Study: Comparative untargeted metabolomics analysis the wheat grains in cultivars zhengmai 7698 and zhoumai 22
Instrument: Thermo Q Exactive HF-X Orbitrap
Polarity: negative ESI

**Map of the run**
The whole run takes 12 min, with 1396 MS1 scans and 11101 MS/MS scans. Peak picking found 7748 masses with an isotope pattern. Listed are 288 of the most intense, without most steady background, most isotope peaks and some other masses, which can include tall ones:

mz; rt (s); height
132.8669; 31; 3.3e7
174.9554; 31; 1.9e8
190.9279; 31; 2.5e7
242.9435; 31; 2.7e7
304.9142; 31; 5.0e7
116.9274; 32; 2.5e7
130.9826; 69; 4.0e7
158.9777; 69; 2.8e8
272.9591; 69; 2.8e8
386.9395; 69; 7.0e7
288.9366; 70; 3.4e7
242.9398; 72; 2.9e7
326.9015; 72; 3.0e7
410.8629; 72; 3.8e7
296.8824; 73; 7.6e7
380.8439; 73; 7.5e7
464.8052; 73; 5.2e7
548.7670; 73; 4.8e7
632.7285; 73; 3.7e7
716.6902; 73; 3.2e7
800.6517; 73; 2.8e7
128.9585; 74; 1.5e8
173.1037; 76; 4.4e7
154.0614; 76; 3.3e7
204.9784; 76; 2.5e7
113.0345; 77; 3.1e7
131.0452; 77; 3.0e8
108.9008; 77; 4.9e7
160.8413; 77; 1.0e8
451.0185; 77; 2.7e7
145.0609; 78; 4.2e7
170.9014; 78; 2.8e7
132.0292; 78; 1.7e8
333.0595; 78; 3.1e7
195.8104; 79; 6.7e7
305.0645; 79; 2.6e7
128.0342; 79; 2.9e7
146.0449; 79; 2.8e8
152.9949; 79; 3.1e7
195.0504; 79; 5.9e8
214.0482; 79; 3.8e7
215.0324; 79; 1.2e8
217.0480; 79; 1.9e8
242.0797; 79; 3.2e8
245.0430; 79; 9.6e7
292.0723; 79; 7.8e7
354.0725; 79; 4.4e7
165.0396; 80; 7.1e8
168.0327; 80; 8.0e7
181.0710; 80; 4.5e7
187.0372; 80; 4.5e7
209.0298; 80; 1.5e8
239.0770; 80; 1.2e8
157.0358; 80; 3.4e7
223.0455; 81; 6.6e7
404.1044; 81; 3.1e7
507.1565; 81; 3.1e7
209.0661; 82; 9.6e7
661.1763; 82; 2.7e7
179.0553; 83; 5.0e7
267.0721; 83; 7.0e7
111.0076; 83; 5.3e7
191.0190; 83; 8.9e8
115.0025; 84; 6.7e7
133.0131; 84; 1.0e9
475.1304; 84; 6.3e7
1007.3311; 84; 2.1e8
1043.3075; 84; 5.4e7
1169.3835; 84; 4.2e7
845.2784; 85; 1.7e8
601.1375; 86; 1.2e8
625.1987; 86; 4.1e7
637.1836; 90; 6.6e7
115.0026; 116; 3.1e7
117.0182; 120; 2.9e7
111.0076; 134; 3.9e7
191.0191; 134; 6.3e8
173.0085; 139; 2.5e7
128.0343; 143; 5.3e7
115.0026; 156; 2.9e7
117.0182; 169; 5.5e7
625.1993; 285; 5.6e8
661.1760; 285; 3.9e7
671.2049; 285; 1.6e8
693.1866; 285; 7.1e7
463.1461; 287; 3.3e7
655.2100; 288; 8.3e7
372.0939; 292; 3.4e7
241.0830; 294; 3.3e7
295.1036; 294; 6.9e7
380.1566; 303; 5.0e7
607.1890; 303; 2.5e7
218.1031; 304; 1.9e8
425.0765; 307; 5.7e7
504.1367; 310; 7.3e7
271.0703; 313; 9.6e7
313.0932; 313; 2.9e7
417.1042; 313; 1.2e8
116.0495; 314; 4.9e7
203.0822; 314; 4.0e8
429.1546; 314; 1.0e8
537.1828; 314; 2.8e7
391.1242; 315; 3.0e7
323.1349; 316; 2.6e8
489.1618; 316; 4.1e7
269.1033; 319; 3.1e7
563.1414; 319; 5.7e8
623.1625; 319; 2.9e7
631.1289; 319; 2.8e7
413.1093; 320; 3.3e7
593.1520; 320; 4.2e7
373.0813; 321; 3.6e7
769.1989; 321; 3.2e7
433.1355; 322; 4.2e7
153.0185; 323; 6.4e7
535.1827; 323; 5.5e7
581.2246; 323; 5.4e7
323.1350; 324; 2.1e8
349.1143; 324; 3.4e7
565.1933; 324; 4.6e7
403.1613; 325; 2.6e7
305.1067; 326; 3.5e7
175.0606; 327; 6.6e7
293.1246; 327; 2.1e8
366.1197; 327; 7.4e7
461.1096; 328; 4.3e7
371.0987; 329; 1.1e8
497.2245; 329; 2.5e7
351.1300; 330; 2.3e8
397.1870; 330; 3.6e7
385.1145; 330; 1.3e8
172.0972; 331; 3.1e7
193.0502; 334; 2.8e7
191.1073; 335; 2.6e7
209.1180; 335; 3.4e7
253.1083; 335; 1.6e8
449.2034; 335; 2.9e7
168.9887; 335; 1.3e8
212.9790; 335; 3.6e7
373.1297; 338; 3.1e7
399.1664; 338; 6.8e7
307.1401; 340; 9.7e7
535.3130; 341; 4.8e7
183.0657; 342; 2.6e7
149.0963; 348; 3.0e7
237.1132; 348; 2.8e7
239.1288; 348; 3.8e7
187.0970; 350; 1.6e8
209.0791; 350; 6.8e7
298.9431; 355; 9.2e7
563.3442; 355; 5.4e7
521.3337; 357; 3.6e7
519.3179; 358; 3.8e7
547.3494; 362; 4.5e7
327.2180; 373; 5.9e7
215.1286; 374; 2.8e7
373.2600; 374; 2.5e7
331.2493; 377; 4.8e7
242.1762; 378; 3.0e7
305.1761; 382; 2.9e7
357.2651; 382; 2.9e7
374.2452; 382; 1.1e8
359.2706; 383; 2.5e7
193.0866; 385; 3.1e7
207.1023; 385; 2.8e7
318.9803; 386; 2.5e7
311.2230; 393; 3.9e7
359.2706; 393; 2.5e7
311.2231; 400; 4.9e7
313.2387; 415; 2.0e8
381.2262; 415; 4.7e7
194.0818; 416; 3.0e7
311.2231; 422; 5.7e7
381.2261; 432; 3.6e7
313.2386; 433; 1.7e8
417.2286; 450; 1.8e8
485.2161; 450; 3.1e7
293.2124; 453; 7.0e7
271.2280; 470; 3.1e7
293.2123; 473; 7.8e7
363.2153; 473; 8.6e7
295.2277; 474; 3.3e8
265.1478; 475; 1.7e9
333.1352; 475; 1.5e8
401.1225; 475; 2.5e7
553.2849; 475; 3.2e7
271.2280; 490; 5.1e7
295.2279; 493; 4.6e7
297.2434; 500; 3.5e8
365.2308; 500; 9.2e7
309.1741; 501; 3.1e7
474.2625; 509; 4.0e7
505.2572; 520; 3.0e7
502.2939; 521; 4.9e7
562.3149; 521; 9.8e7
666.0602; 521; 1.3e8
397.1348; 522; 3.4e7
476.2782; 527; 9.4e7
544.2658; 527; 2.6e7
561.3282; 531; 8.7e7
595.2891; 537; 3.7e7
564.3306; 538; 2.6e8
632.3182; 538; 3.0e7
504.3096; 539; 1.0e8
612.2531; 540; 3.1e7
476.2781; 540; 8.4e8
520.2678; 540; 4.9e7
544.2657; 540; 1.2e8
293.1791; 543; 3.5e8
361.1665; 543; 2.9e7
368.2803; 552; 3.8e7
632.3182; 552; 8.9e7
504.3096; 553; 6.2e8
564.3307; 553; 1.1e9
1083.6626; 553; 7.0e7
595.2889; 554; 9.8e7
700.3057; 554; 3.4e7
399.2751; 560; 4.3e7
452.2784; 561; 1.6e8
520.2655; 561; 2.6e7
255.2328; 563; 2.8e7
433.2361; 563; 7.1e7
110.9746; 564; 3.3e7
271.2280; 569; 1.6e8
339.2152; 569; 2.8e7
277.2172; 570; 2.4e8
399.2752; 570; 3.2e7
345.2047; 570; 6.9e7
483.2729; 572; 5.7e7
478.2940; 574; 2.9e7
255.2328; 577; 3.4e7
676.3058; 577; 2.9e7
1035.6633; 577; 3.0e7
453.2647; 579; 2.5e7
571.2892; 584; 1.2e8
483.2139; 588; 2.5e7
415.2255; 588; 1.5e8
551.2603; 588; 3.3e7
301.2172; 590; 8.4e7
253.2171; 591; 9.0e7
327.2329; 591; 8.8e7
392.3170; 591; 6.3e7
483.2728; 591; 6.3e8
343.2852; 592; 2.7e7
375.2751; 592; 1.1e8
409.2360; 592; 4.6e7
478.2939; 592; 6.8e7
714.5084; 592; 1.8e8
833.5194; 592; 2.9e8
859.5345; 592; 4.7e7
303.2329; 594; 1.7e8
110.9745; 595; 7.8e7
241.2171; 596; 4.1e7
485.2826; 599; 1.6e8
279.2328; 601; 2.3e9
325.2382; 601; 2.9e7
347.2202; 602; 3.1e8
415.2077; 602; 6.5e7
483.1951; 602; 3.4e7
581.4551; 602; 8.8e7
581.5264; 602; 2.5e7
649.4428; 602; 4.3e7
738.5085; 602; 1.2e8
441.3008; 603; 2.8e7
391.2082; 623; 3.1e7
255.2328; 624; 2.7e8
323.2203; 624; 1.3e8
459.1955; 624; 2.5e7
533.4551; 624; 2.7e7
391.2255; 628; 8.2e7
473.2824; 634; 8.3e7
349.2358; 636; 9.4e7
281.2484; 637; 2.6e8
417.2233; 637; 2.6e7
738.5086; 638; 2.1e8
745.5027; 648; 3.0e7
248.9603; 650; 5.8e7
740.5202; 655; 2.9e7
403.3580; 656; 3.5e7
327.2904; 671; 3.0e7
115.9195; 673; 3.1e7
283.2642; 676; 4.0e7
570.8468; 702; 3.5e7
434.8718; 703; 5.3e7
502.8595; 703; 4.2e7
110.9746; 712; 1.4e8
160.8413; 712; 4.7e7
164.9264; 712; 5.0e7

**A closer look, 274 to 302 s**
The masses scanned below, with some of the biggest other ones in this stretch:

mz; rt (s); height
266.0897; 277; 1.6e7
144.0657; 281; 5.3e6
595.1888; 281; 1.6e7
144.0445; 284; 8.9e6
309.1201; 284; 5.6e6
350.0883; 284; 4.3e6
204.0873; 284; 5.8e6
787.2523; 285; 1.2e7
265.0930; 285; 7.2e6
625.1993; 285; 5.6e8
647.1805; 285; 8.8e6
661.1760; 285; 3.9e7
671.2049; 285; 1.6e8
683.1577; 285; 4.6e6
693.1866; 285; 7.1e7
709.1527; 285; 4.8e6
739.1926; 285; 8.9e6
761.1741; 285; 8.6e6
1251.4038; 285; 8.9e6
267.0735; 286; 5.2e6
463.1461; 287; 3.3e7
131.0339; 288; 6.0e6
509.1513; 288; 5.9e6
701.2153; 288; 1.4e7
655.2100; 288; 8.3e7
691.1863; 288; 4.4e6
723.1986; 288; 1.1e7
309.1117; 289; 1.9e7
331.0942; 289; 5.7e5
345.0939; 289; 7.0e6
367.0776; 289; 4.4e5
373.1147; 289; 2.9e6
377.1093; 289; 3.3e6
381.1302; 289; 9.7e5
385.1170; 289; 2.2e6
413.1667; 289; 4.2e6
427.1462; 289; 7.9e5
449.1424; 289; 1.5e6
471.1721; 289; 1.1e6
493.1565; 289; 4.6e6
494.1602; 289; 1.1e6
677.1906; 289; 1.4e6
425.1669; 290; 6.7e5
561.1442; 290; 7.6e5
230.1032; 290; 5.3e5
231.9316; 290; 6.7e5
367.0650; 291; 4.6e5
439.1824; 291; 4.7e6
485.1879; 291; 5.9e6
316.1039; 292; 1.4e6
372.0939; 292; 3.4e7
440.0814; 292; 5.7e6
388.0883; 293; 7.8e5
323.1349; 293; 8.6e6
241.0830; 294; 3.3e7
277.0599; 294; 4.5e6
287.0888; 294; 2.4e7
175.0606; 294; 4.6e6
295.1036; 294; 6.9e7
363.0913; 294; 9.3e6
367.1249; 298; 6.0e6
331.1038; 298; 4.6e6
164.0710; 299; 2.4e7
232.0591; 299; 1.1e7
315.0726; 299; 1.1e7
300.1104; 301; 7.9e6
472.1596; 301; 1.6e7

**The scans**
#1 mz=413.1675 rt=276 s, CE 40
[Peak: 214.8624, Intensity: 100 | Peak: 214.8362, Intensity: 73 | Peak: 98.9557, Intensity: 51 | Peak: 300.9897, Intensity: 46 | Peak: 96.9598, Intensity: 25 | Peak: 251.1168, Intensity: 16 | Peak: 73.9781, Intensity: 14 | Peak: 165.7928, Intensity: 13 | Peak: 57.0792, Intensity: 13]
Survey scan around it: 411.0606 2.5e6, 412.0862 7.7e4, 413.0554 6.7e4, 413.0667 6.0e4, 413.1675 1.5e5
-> The ion is C16H29O12-. A better scan would help confirm this. Some main peaks are unassigned, so the spectrum may be mixed.

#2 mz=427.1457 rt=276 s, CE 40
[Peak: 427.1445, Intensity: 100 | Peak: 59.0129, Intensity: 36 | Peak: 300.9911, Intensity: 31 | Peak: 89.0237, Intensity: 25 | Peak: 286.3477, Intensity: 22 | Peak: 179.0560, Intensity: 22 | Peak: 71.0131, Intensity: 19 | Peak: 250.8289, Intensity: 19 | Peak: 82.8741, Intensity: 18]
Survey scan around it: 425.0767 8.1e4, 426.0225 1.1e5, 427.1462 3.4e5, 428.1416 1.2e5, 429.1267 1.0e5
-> Best ion formula, uncertain: C16H27O13-.

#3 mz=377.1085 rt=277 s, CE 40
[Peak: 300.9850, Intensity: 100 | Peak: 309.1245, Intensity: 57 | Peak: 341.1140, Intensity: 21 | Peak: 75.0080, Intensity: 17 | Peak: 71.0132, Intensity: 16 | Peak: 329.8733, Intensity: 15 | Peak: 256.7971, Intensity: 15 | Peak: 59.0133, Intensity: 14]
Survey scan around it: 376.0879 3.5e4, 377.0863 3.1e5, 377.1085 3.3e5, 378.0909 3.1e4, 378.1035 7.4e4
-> The ion is C15H21O11-. A better scan would help confirm this. Some main peaks are unassigned, so the spectrum may be mixed.

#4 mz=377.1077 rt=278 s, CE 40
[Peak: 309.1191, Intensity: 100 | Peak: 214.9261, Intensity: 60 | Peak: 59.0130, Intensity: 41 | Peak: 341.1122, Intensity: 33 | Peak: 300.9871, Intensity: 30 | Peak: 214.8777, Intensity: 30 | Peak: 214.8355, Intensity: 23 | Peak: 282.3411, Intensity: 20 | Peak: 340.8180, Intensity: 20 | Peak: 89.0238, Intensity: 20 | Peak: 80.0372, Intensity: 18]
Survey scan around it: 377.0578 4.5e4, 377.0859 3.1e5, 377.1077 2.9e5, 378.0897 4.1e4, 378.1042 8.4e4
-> The ion is C15H21O11-. A better scan would help confirm this. The spectrum may be mixed.

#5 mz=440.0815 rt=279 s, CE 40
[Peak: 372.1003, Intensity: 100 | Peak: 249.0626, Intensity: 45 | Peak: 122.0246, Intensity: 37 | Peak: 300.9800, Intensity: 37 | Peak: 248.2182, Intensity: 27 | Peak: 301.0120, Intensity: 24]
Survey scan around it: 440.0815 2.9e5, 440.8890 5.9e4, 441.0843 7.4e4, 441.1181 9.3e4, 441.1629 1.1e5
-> Best ion formula, uncertain: C16H19NNaO12-. Another ion of the same compound would help confirm this. Some main peaks are unassigned, so the spectrum may be mixed.

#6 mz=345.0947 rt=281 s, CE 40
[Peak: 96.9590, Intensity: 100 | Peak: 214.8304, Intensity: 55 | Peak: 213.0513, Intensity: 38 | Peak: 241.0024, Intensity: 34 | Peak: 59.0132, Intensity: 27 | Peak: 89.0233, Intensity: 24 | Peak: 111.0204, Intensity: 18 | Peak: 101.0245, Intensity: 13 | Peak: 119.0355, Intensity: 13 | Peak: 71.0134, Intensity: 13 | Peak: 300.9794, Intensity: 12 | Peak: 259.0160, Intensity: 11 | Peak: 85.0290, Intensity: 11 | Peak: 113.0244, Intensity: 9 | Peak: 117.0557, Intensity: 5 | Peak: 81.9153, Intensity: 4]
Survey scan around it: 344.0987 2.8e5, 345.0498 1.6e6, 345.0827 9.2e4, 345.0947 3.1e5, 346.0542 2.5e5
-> Best ion formula, uncertain: C13H17N2O9-. A better scan would help confirm this. The spectrum may be mixed.

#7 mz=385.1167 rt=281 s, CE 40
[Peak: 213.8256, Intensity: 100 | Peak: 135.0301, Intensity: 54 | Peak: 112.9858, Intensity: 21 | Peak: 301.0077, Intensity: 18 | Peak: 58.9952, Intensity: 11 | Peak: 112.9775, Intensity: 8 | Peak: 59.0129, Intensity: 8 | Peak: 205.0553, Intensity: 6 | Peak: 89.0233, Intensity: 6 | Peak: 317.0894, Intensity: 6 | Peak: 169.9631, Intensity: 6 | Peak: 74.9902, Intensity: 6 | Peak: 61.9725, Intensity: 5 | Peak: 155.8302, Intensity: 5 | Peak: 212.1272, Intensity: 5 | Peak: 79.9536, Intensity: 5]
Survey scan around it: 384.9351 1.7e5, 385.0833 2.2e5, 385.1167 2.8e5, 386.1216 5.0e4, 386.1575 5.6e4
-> Best ion formula, uncertain: C14H23O12-. The selected precursor is its M+2 isotope peak. The spectrum may be mixed.

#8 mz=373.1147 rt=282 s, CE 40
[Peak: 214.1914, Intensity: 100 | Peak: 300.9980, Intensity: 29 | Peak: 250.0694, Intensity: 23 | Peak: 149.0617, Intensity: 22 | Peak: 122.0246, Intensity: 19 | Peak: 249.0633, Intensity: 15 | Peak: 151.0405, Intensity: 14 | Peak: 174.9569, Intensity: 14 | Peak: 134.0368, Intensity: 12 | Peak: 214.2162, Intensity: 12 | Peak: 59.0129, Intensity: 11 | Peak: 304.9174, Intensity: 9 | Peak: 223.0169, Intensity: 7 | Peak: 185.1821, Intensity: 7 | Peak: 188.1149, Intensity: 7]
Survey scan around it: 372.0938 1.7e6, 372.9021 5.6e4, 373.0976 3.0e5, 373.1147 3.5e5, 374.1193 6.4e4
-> Best ion formula, uncertain: C16H21O10-. A better scan would help confirm this. Some main peaks are unassigned, so the spectrum may be mixed. The spectrum may be mixed.

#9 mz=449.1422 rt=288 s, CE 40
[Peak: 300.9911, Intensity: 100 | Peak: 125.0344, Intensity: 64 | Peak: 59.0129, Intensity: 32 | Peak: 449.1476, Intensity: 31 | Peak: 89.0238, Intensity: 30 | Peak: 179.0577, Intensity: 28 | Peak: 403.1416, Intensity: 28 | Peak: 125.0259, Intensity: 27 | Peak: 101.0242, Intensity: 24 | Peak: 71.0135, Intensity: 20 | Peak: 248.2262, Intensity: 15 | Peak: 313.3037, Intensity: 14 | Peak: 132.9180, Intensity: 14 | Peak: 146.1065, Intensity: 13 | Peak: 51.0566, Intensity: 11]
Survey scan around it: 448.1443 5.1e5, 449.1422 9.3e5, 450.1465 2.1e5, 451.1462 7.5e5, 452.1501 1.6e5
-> Best ion formula, uncertain: C16H30ClO12-. Another ion of the same compound would help confirm this. Some main peaks are unassigned, so the spectrum may be mixed.

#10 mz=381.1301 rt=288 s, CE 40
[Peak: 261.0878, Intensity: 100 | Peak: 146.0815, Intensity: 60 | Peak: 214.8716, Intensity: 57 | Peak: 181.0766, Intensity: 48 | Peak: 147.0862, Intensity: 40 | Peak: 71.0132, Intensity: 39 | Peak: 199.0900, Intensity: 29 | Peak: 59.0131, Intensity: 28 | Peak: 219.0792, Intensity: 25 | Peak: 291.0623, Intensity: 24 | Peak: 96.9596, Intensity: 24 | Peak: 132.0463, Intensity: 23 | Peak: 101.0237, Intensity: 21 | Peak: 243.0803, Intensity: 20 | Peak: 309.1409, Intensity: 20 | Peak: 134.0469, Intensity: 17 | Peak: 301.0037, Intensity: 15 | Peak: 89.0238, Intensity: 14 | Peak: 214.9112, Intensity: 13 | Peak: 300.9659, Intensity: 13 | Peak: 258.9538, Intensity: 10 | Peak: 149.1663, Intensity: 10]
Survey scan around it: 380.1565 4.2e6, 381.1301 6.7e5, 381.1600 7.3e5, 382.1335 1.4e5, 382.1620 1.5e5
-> No annotation. The spectrum may be mixed.

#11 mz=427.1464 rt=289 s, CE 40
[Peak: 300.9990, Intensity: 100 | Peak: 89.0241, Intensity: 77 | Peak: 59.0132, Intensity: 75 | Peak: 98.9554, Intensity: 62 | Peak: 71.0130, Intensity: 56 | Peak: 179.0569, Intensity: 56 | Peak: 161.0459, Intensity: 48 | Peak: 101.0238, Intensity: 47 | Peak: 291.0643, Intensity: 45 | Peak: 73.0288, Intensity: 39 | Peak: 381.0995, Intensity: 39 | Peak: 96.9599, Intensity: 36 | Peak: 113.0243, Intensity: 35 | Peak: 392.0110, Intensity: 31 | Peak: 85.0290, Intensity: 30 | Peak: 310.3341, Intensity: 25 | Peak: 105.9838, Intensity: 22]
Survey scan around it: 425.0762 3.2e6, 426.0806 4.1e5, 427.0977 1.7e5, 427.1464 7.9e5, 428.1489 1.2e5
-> No confident match or formula.

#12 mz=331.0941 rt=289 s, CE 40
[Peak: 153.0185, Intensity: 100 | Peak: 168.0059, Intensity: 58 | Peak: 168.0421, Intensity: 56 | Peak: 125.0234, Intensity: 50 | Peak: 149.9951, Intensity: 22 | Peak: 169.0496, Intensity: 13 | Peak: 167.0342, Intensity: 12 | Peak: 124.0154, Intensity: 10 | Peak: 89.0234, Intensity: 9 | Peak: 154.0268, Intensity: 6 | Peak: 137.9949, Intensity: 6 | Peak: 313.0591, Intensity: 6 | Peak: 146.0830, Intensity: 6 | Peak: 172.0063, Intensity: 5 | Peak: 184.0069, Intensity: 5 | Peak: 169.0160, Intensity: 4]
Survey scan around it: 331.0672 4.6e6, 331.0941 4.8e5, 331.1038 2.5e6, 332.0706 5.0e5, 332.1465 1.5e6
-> No annotation. The spectrum may be mixed.

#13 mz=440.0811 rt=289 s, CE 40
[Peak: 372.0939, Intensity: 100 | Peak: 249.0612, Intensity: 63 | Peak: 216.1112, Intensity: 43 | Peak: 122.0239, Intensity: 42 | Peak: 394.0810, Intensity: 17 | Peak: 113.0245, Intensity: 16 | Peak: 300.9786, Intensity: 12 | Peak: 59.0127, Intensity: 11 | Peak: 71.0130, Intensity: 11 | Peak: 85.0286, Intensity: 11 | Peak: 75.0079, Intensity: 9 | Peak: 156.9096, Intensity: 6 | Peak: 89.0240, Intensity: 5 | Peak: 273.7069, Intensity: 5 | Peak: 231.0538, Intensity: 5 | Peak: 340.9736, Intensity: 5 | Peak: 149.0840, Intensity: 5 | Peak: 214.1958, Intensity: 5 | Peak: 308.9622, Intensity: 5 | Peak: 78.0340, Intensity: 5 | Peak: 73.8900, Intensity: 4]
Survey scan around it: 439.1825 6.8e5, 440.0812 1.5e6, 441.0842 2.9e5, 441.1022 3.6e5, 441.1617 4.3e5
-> Likely formula C15H19NO10 ([M-H+HCOONa]-, ion C16H19NNaO12-). Class: Organooxygen compounds. Another ion of the same compound would help confirm this.
Peak formulas, by exact mass:
  59.0127 C2H3O2-
  71.0130 C3H3O2-
  75.0079 C2H3O3-
  78.0340 C5H4N-
  85.0286 C4H5O2-
  89.0240 C3H5O3-
  113.0245 C5H5O3-
  122.0239 C6H4NO2-
  216.1112 C12H17NaO2-•
  249.0612 C10H12NNaO5-•
  300.9786 C8H6NaO11-
  340.9736 C10H6NaO12- loss of C6H13N

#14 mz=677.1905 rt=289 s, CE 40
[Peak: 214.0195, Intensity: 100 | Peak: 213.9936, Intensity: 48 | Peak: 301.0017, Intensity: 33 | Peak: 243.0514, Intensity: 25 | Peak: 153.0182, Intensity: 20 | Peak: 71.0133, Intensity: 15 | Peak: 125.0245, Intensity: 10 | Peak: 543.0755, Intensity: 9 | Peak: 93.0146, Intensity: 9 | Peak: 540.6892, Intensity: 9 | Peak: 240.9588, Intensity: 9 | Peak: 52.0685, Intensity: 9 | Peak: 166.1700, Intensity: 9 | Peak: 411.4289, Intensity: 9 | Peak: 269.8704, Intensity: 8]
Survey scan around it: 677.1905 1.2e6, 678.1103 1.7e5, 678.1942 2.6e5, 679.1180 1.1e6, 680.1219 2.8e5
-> Best ion formula, uncertain: C26H38NaO19-. Another ion of the same compound would help confirm this.

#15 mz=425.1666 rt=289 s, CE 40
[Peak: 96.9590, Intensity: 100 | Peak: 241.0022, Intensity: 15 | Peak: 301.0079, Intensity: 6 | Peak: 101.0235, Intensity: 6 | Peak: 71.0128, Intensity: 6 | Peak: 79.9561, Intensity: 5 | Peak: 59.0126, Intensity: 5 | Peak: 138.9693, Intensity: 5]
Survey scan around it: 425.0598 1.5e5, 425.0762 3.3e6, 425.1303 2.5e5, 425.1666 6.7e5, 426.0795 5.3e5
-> Best ion formula, uncertain: C17H29O12-. Another ion of the same compound would help confirm this. Some main peaks are unassigned, so the spectrum may be mixed. The spectrum may be mixed.

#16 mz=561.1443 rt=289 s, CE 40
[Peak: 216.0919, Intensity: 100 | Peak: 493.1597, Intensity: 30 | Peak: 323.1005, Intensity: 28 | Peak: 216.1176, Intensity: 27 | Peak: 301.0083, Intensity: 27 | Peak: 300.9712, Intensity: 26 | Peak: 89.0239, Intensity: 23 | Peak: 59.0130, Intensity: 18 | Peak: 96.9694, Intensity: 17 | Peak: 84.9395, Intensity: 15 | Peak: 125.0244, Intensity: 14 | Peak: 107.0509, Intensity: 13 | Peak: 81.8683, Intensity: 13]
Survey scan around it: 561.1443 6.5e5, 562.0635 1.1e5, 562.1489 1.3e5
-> Best ion formula, uncertain: C21H30NaO16-. Another ion of the same compound would help confirm this.

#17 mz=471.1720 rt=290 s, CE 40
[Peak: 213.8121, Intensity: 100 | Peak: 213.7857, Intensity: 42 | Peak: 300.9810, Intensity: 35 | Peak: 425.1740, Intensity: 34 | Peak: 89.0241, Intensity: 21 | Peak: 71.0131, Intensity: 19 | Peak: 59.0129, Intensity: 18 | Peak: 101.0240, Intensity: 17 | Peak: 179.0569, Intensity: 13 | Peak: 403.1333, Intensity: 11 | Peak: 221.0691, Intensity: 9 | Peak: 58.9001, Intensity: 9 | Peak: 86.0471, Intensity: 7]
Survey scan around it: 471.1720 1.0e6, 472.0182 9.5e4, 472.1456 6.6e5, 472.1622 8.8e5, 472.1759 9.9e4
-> Best ion formula, uncertain: C18H31O14-. Some main peaks are unassigned, so the spectrum may be mixed.

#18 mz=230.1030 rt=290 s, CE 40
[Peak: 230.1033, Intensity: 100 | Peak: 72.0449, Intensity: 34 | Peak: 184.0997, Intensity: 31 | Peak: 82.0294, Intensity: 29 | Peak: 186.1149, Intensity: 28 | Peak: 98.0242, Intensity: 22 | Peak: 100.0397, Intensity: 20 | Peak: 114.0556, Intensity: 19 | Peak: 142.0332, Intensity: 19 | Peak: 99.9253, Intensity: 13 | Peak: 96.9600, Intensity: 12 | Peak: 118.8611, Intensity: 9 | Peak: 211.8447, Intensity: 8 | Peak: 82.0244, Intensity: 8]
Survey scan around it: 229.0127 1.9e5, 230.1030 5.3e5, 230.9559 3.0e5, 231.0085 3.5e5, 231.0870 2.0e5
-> No confident match or formula.

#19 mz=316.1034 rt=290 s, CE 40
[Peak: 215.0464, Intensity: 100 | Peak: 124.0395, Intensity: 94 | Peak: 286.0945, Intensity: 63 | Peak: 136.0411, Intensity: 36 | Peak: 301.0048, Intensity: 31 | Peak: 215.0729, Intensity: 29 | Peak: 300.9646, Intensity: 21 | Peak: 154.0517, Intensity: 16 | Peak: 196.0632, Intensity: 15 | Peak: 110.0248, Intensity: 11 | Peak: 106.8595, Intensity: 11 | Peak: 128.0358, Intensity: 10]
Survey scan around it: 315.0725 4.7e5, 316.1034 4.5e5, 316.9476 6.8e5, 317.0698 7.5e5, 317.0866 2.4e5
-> Best ion formula, uncertain: C13H18NO8-. A better scan would help confirm this.

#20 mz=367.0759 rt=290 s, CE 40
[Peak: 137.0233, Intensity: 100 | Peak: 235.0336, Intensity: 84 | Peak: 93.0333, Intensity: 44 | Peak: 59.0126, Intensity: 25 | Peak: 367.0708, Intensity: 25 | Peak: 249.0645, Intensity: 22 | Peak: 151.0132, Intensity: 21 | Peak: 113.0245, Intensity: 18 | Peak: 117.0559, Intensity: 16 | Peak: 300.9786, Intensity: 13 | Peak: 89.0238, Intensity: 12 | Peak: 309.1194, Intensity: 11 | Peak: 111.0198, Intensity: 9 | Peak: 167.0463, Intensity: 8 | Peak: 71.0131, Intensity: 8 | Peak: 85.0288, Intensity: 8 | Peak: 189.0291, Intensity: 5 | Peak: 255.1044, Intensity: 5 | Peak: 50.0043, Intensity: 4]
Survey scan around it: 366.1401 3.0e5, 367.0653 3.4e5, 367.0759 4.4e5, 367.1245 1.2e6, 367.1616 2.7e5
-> Likely formula C13H18N2O9 ([M+Na-2H]-, ion C13H16N2NaO9-). Class: Pyrimidine nucleosides. Another ion of the same compound would help confirm this. The spectrum may be mixed.
Peak formulas, by exact mass:
  59.0126 C2H3O2-
  71.0131 C3H3O2-
  85.0288 C4H5O2-
  89.0238 C3H5O3-
  93.0333 C6H5O-
  111.0198 C4H3N2O2-
  113.0245 C5H5O3-
  117.0559 C5H9O3-
  137.0233 C7H5O3-
  167.0463 C10H8NaO-
  189.0291 C9H5N2O3-
  235.0336 C10H7N2O5-
  367.0708 C13H16N2NaO9- precursor

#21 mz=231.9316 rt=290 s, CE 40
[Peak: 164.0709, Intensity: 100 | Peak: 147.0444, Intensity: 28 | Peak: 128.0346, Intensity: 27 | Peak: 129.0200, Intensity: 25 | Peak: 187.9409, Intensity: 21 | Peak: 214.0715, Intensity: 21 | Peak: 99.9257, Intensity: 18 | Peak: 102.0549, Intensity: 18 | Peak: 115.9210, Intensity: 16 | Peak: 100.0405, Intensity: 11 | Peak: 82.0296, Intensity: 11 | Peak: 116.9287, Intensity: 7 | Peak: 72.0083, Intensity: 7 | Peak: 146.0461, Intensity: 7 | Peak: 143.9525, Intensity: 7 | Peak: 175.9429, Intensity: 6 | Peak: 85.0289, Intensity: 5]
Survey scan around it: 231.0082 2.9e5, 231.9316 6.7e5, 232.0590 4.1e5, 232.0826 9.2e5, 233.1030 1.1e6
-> Likely inorganic or metal-containing ion. A better scan would help confirm this. The spectrum may be mixed.

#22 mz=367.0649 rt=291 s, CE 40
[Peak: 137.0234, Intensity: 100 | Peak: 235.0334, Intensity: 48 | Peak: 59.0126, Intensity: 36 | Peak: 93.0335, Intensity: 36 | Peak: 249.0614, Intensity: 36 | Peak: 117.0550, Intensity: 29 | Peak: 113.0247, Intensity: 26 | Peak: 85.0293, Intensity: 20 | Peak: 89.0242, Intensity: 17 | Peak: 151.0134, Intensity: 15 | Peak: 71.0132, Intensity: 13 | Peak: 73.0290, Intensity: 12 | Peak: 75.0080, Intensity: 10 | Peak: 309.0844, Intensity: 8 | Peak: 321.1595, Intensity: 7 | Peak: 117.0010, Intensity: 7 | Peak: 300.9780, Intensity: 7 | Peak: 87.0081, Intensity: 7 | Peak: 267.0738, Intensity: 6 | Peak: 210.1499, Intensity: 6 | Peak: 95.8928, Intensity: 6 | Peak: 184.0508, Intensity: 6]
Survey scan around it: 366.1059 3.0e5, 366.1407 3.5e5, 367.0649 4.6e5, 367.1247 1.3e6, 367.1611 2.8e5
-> Likely formula C13H16O8 ([M-H+HCOONa]-, ion C14H16NaO10-). Another ion of the same compound would help confirm this.
Peak formulas, by exact mass:
  59.0126 C2H3O2-
  71.0132 C3H3O2-
  73.0290 C3H5O2-
  75.0080 C2H3O3-
  85.0293 C4H5O2-
  87.0081 C3H3O3-
  89.0242 C3H5O3-
  93.0335 C6H5O-
  113.0247 C5H5O3-
  117.0550 C5H9O3-
  137.0234 C7H5O3-

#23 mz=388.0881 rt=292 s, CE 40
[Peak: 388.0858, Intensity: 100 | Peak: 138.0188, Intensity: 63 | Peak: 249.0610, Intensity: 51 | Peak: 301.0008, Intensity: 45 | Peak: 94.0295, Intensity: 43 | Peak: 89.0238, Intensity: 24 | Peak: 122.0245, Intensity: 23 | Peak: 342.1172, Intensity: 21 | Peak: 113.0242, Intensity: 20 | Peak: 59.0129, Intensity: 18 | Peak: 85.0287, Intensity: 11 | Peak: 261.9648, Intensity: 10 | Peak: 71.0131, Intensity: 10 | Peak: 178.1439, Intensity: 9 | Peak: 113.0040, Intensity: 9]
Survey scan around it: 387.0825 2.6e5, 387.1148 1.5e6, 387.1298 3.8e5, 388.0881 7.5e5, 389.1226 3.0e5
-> The ion is C14H15N5NaO7-. Another ion of the same compound would help confirm this.
Peak formulas, by exact mass:
  59.0129 C2H3O2-
  71.0131 C3H3O2-
  85.0287 C4H5O2-
  89.0238 C3H5O3-
  94.0295 C5H4NO-
  113.0242 C5H5O3-
  122.0245 C6H4NO2-
  138.0188 C6H4NO3-
  249.0610 C10H9N4O4-
  388.0858 C14H15N5NaO7- precursor

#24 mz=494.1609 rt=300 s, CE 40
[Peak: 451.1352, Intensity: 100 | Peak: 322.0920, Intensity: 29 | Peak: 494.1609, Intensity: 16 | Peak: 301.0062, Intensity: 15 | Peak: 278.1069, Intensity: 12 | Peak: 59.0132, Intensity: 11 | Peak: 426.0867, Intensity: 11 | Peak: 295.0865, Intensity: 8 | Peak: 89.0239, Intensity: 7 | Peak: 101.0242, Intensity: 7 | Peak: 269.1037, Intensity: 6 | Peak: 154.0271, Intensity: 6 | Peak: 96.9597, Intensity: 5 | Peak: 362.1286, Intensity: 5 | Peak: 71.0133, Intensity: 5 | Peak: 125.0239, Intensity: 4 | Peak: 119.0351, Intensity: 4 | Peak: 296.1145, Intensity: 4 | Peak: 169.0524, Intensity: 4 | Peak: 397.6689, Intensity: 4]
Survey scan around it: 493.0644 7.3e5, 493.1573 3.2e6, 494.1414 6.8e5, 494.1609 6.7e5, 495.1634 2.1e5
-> Best ion formula, uncertain: C20H29O14-. The selected precursor is its M+1 isotope peak. The spectrum may be mixed.

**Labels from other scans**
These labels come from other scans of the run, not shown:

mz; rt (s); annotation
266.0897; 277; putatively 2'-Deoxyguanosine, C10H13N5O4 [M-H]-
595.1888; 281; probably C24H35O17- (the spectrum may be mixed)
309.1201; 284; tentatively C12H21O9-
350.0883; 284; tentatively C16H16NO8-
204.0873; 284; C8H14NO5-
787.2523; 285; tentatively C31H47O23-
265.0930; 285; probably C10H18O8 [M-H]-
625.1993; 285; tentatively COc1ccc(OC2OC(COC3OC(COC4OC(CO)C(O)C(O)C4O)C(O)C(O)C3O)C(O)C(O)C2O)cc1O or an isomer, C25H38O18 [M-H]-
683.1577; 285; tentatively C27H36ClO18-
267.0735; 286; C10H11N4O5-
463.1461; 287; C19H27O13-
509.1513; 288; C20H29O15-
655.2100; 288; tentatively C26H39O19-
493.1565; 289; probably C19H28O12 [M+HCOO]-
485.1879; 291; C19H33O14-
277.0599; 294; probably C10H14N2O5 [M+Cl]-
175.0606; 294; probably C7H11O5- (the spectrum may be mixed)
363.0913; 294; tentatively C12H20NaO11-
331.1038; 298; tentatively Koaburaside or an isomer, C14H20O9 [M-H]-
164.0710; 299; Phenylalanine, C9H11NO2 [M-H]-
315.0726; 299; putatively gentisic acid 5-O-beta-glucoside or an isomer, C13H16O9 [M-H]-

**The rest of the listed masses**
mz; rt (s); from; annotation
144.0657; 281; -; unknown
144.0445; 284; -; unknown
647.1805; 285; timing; probably [M+Na-2H]- of the molecule that gives 625.1993 (C25H38O18)
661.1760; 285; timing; probably [M+Cl]- of the molecule that gives 625.1993 (C25H38O18)
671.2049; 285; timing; probably [M+HCOO]- of the molecule that gives 625.1993 (C25H38O18)
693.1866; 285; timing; probably [M-H+HCOONa]- of the molecule that gives 625.1993 (C25H38O18)
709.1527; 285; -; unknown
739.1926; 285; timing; probably [M+CF3COO]- of the molecule that gives 625.1993 (C25H38O18)
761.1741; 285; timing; probably [M+CF3COO]- of the molecule that gives 683.1577 (tentatively C27H36O18)
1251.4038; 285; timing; probably [2M-H]- of the molecule that gives 625.1993 (C25H38O18)
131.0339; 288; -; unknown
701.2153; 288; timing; probably [M+HCOO]- of the molecule that gives 655.2100 (tentatively C26H40O19)
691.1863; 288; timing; probably [M+Cl]- of the molecule that gives 655.2100 (tentatively C26H40O19)
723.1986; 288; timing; probably [M-H+HCOONa]- of the molecule that gives 655.2100 (tentatively C26H40O19)
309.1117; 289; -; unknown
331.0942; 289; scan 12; unknown
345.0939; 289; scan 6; tentatively C13H17N2O9- (the spectrum may be mixed)
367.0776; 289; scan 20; probably C13H18N2O9 [M+Na-2H]- (the spectrum may be mixed)
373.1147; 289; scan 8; tentatively C16H21O10- (the spectrum may be mixed)
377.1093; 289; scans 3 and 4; probably C15H21O11- (the spectrum may be mixed)
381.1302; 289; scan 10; unknown
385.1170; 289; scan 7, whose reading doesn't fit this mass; unknown
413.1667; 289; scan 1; probably C16H29O12- (the spectrum may be mixed)
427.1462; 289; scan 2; tentatively C16H27O13-
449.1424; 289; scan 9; tentatively C16H30ClO12- (the spectrum may be mixed)
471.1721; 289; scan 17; tentatively C18H31O14- (the spectrum may be mixed)
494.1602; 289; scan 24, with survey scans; probably an isotope peak of 493.1565
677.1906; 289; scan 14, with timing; probably [M+Na-2H]- of the molecule that gives 655.2100 (tentatively C26H40O19)
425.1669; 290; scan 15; tentatively C17H29O12- (the spectrum may be mixed)
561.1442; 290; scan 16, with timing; probably [M+HCOO+HCOONa]- of the molecule that gives 493.1565 (C19H28O12)
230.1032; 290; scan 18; unknown
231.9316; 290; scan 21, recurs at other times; probably an inorganic or metal-containing ion (perhaps background, or a peak's tail)
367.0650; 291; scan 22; probably C13H16O8 [M-H+HCOONa]-
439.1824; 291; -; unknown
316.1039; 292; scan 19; tentatively C13H18NO8-
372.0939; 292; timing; probably [M-H]- of the molecule that gives 440.0814 (C15H19NO10)
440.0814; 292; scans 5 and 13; probably C15H19NO10 [M-H+HCOONa]-
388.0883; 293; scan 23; probably C14H15N5NaO7-
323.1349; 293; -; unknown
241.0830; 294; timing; probably [M-H]- of the molecule that gives 277.0599 (C10H14N2O5)
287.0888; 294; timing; probably [M+HCOO]- of the molecule that gives 277.0599 (C10H14N2O5)
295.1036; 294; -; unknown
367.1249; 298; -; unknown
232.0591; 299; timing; probably [M-H+HCOONa]- of the molecule that gives 164.0710 (Phenylalanine)
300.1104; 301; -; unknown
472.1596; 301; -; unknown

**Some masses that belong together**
- At 285 s, 7 masses probably come from one molecule, tentatively COc1ccc(OC2OC(COC3OC(COC4OC(CO)C(O)C(O)C4O)C(O)C(O)C3O)C(O)C(O)C2O)cc1O or an isomer (C25H38O18): 625.1993 [M-H]-, 671.2049 [M+HCOO]-, 661.1760 [M+Cl]-, 647.1805 [M+Na-2H]-, 693.1866 [M-H+HCOONa]-, 739.1926 [M+CF3COO]- and 1251.4038 [2M-H]-.
- At 285 s, 2 masses probably come from one molecule, C27H36O18: 683.1577 [M+Cl]- and 761.1741 [M+CF3COO]-.
- At 288 s, 5 masses probably come from one molecule, C26H40O19: 655.2100 [M-H]-, 701.2153 [M+HCOO]-, 691.1863 [M+Cl]-, 677.1906 [M+Na-2H]- and 723.1986 [M-H+HCOONa]-.
- At 289 s, 2 masses probably come from one molecule, C19H28O12: 493.1565 [M+HCOO]- and 561.1442 [M+HCOO+HCOONa]-.
- At 292 s, 2 masses probably come from one molecule, C15H19NO10: 440.0814 [M-H+HCOONa]- and 372.0939 [M-H]-.
- At 294 s, 3 masses probably come from one molecule, C10H14N2O5: 277.0599 [M+Cl]-, 241.0830 [M-H]- and 287.0888 [M+HCOO]-.
- At 299 s, 2 masses probably come from one molecule, Phenylalanine (C9H11NO2): 164.0710 [M-H]- and 232.0591 [M-H+HCOONa]-.